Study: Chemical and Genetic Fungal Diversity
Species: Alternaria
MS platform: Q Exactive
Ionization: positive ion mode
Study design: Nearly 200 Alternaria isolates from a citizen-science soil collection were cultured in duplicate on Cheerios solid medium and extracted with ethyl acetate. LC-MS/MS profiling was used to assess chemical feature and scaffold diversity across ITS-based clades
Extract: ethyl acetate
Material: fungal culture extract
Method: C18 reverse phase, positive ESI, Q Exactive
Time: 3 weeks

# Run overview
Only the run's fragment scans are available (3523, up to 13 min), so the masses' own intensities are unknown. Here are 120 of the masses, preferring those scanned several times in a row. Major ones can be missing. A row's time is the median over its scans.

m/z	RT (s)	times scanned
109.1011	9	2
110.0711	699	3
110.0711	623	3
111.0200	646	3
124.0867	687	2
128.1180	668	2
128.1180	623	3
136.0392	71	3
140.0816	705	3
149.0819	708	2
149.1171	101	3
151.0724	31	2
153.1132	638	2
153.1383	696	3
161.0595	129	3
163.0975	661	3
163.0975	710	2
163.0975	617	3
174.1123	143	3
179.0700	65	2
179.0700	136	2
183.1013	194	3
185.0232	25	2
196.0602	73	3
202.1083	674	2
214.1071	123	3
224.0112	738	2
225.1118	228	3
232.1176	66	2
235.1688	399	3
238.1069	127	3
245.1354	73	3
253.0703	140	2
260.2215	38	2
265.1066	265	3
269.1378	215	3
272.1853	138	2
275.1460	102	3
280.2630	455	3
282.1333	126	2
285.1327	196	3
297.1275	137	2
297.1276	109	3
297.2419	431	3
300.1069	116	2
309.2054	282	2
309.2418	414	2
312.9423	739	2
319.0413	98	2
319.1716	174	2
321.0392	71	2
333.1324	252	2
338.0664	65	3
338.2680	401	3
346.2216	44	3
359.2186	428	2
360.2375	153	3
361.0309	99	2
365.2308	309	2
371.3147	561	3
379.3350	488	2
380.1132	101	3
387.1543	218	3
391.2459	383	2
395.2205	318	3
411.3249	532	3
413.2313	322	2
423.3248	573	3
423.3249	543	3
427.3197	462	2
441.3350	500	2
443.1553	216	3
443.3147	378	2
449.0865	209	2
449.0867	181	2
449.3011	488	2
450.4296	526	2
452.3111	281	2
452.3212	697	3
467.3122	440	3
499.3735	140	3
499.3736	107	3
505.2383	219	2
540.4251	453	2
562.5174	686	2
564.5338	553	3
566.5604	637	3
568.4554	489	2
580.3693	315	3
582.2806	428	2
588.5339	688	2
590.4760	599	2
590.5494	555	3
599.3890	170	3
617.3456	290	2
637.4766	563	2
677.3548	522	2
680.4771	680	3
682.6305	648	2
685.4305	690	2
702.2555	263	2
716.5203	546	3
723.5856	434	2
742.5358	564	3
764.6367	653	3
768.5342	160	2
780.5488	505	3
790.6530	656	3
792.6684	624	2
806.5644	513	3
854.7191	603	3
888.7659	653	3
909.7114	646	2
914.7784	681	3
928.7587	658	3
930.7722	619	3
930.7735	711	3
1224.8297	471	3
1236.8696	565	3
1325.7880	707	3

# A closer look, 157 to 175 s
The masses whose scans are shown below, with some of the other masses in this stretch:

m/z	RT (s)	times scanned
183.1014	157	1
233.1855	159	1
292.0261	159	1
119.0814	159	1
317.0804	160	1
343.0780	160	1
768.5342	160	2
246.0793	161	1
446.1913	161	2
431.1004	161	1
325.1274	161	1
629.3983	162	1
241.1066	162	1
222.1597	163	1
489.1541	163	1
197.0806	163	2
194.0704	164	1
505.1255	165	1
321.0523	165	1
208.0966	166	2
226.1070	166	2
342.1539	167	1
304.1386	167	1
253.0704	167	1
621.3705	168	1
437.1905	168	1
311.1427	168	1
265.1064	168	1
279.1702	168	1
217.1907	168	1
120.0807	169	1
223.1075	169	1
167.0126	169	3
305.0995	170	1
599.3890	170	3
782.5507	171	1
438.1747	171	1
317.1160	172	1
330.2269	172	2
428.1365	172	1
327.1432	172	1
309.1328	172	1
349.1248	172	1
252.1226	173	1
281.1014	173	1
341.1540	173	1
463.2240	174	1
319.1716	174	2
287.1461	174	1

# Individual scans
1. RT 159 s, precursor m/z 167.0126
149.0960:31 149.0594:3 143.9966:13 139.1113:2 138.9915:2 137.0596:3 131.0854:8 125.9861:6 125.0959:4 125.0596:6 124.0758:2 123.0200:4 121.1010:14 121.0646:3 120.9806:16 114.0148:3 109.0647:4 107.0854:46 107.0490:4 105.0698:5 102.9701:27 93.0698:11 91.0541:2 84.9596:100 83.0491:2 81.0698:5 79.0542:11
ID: Reads as calcium adduct ion (CaC5H7N2O2+). This scan alone may not settle the call.

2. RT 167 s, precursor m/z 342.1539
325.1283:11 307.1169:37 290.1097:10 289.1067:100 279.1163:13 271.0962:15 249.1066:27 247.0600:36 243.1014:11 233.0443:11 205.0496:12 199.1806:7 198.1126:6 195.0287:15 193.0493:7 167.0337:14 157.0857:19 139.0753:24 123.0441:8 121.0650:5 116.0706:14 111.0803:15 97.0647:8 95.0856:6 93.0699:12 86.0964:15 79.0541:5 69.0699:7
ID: C16H24NO7+; most likely C16H20O7 as [M+NH4]+. No structure assigned.

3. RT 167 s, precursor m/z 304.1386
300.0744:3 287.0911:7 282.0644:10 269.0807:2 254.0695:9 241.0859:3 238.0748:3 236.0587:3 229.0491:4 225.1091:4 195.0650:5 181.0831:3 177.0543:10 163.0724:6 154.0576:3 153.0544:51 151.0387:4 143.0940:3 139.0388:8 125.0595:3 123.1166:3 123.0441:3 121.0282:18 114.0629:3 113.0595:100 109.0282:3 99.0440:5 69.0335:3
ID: C13H22NO7+; most likely C13H18O7 as [M+NH4]+. No structure assigned.

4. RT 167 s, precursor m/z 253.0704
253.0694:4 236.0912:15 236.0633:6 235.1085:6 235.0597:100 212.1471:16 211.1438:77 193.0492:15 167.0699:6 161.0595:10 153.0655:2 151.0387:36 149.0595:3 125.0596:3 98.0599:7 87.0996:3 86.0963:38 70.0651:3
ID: Mass differences fit H2O to 235.0597, C2H4O2 to 193.0492. Fragments with one fitting formula: 98.0599 C5H8NO+.

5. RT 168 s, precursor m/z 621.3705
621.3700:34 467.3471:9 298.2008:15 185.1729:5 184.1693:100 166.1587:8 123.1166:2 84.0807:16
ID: Fragments with one fitting formula: 166.1587 C11H20N+, 84.0807 C5H10N+. Commonly read as 84.0807 (lysine or pipecolate immonium), though other structures fit.

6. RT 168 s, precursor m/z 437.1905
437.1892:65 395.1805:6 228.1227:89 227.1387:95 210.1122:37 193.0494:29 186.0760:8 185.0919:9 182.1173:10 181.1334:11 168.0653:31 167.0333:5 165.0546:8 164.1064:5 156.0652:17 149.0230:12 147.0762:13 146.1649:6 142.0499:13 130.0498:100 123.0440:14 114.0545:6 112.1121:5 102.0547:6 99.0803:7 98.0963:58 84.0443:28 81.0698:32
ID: Tentative formulas, best first: C21H29N2O8+ 0.58. Fragments with one fitting formula: 168.0653 C8H10NO3+, 130.0498 C5H8NO3+, 98.0963 C6H12N+, 84.0443 C4H6NO+, 81.0698 C6H9+. Commonly read as 84.0443 (glutamate or glutamine fragment), though other structures fit.

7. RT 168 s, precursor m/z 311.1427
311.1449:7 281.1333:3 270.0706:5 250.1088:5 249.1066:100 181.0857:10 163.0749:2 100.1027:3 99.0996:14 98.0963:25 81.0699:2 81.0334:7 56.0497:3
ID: C10H20N6NaO4+; most likely C10H20N6O4 as [M+Na]+. No structure assigned. This ion alone may not settle the call.

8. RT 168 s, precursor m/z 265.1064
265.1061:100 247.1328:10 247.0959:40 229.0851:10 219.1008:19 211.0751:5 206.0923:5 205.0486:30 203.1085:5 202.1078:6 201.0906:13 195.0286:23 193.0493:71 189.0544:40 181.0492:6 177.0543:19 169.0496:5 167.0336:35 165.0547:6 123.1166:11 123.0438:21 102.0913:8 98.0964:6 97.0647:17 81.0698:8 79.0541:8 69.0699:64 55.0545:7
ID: Ion formula C14H17O5+; adduct and structure open.

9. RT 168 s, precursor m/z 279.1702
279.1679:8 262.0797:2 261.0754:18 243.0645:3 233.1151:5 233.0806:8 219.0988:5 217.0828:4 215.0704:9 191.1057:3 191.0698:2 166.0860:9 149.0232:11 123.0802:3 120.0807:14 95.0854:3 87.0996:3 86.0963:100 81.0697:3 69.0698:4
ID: C15H23N2O3+; most likely C15H22N2O3 as [M+H]+. No structure assigned. Class: Carboxylic acids and derivatives.

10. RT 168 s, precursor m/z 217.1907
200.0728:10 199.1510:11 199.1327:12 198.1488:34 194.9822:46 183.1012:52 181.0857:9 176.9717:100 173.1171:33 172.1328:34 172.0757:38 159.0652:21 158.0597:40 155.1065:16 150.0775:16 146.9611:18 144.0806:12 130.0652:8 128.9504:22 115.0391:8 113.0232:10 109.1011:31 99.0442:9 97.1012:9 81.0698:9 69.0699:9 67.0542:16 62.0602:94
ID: Mass differences fit C2H7N to 172.1328. Fragments with one fitting formula: 172.1328 C9H18NO2+, 109.1011 C8H13+, 81.0698 C6H9+, 67.0542 C5H7+, 62.0602 C2H8NO+.

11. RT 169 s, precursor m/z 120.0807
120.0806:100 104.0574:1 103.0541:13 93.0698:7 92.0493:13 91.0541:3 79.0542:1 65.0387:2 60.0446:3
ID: Ion formula C8H10N+; adduct and structure open. Possibly formed in the source.

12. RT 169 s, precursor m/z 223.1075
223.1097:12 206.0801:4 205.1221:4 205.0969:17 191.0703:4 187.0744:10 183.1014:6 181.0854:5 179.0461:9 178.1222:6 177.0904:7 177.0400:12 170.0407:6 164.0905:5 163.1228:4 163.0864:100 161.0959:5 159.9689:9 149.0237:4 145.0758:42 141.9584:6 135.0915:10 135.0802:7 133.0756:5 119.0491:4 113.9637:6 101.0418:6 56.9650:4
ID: C11H15N2O3+; most likely C11H14N2O3 as [M+H]+. No structure assigned.

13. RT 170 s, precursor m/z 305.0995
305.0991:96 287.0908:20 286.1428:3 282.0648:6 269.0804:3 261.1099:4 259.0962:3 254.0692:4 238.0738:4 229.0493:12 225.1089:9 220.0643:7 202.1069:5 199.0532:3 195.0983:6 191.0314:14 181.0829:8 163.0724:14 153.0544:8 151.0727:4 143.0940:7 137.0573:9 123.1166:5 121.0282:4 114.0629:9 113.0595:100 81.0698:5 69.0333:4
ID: Ion formula probably C14H18NaO6+.

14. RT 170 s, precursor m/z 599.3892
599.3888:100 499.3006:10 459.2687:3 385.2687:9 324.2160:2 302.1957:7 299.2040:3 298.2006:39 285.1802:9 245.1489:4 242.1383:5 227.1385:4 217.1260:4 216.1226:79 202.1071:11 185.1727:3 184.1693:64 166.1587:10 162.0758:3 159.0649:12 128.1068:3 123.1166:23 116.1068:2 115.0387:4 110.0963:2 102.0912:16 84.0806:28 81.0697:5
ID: Ion formula probably C31H55N2O9+.

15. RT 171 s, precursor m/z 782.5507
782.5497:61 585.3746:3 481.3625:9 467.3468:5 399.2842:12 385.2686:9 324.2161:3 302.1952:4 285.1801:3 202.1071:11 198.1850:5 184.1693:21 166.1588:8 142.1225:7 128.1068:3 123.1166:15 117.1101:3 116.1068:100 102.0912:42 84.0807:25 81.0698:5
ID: Fragments with one fitting formula: 166.1588 C11H20N+, 123.1166 C9H15+, 116.1068 C6H14NO+, 102.0912 C5H12NO+, 84.0807 C5H10N+. Commonly read as 84.0807 (lysine or pipecolate immonium), though other structures fit.

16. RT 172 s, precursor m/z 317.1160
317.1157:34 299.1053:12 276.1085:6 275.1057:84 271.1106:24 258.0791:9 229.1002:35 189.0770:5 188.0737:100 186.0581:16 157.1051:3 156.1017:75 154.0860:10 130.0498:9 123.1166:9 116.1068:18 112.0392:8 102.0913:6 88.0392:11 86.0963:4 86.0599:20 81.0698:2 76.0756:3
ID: C13H21N2O5S+; most likely C13H20N2O5S as [M+H]+. No structure assigned. Class: Carboxylic acids and derivatives.

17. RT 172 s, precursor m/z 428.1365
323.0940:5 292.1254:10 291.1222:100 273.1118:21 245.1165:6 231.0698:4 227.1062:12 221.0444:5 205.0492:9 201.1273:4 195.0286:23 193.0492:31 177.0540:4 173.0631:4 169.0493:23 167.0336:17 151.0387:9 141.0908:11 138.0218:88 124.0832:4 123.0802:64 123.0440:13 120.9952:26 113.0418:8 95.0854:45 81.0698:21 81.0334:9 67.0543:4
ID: C19H26NO8S+; most likely C19H25NO8S as [M+H]+. No structure assigned. Class: Macrolides and analogues.

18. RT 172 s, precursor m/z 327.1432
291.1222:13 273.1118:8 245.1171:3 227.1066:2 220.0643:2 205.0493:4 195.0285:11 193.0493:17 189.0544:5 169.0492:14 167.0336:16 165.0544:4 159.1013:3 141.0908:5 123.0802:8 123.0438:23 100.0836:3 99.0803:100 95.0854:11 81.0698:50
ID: C16H23O7+; most likely C16H22O7 as [M+H]+. No structure assigned.
Ranked candidates for C16H22O7 [M+H]+:
  0.11 CC(O)CCCC(O)CC(=O)c1c(O)cc(O)cc1CC(=O)O (in silico)
  0.89 not listed

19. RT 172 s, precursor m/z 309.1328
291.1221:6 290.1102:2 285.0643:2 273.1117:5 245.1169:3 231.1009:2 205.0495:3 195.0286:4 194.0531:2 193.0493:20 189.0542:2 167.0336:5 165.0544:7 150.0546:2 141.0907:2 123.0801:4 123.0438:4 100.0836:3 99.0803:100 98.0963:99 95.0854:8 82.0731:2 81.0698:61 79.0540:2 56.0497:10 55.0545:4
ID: C16H21O6+; most likely C16H20O6 as [M+H]+. No structure assigned.

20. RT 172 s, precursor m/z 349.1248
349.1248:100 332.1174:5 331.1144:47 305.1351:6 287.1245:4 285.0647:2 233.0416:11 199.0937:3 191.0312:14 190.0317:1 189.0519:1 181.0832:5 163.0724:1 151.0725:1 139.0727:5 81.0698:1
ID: Comes out with scan 18, and the two masses fit one molecule, C16H22O7, as [M+H]+ there and [M+Na]+ here. So this ion is probably C16H22NaO7+.

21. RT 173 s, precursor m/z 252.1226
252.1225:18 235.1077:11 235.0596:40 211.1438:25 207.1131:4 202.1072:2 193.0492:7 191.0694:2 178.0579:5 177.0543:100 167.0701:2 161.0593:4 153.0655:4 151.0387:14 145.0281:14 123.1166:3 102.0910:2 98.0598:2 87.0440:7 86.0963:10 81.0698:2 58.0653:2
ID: Ion formula C13H18NO4+; adduct and structure open. Class: Cinnamic acids and derivatives.

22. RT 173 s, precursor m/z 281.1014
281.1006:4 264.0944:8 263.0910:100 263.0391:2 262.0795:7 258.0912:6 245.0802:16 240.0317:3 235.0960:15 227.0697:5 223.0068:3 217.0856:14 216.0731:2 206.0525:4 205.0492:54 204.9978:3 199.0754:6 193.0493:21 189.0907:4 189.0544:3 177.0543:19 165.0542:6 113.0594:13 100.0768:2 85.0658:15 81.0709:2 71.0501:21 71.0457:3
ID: C14H17O6+; most likely C14H16O6 as [M+H]+. No structure assigned.

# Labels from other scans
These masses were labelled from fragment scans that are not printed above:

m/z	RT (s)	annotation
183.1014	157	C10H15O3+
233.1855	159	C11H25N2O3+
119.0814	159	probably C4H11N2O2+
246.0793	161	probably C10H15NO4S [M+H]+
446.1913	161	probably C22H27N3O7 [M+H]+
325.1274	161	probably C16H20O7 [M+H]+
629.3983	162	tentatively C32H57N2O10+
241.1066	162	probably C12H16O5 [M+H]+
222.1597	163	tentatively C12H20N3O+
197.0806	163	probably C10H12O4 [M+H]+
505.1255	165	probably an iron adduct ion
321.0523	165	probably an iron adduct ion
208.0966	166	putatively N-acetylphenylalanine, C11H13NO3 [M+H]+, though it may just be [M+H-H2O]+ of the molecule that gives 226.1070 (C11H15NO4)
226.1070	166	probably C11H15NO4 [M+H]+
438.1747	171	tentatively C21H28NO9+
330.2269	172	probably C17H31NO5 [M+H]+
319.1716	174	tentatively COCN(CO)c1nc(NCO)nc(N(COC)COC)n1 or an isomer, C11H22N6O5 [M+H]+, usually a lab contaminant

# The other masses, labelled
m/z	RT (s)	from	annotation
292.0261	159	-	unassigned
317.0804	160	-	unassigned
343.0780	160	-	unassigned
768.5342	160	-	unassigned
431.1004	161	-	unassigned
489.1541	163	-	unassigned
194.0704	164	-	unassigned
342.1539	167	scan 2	probably C16H20O7 [M+NH4]+
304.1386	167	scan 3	probably C13H18O7 [M+NH4]+
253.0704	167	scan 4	unassigned
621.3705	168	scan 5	unassigned
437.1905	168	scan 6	unassigned
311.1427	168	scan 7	probably C10H20N6O4 [M+Na]+
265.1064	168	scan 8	C14H17O5+
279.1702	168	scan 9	probably C15H22N2O3 [M+H]+
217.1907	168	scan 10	unassigned
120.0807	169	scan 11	C8H10N+
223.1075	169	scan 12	probably C11H14N2O3 [M+H]+
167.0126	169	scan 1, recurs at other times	probably a calcium adduct ion (perhaps background, or a peak's tail)
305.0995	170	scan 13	tentatively C14H18NaO6+
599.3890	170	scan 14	tentatively C31H55N2O9+
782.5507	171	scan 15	unassigned
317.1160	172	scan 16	probably C13H20N2O5S [M+H]+
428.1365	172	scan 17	probably C19H25NO8S [M+H]+
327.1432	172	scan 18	probably C16H22O7 [M+H]+
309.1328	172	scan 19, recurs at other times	probably C16H20O6 [M+H]+ (perhaps background, or a peak's tail)
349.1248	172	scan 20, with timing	probably [M+Na]+ of the molecule that gives 327.1432 (C16H22O7)
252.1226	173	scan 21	C13H18NO4+
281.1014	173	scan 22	probably C14H16O6 [M+H]+
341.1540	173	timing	probably [M+Na]+ of the molecule that gives 319.1716 (tentatively COCN(CO)c1nc(NCO)nc(N(COC)COC)n1 or an isomer), usually a lab contaminant
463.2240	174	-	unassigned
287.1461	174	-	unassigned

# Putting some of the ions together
- At 172 s, 2 masses probably come from one molecule, C16H22O7: 327.1432 [M+H]+ and 349.1248 [M+Na]+.
- At 174 s, 2 masses probably come from one molecule, tentatively COCN(CO)c1nc(NCO)nc(N(COC)COC)n1 or an isomer (C11H22N6O5), usually a lab contaminant: 319.1716 [M+H]+ and 341.1540 [M+Na]+.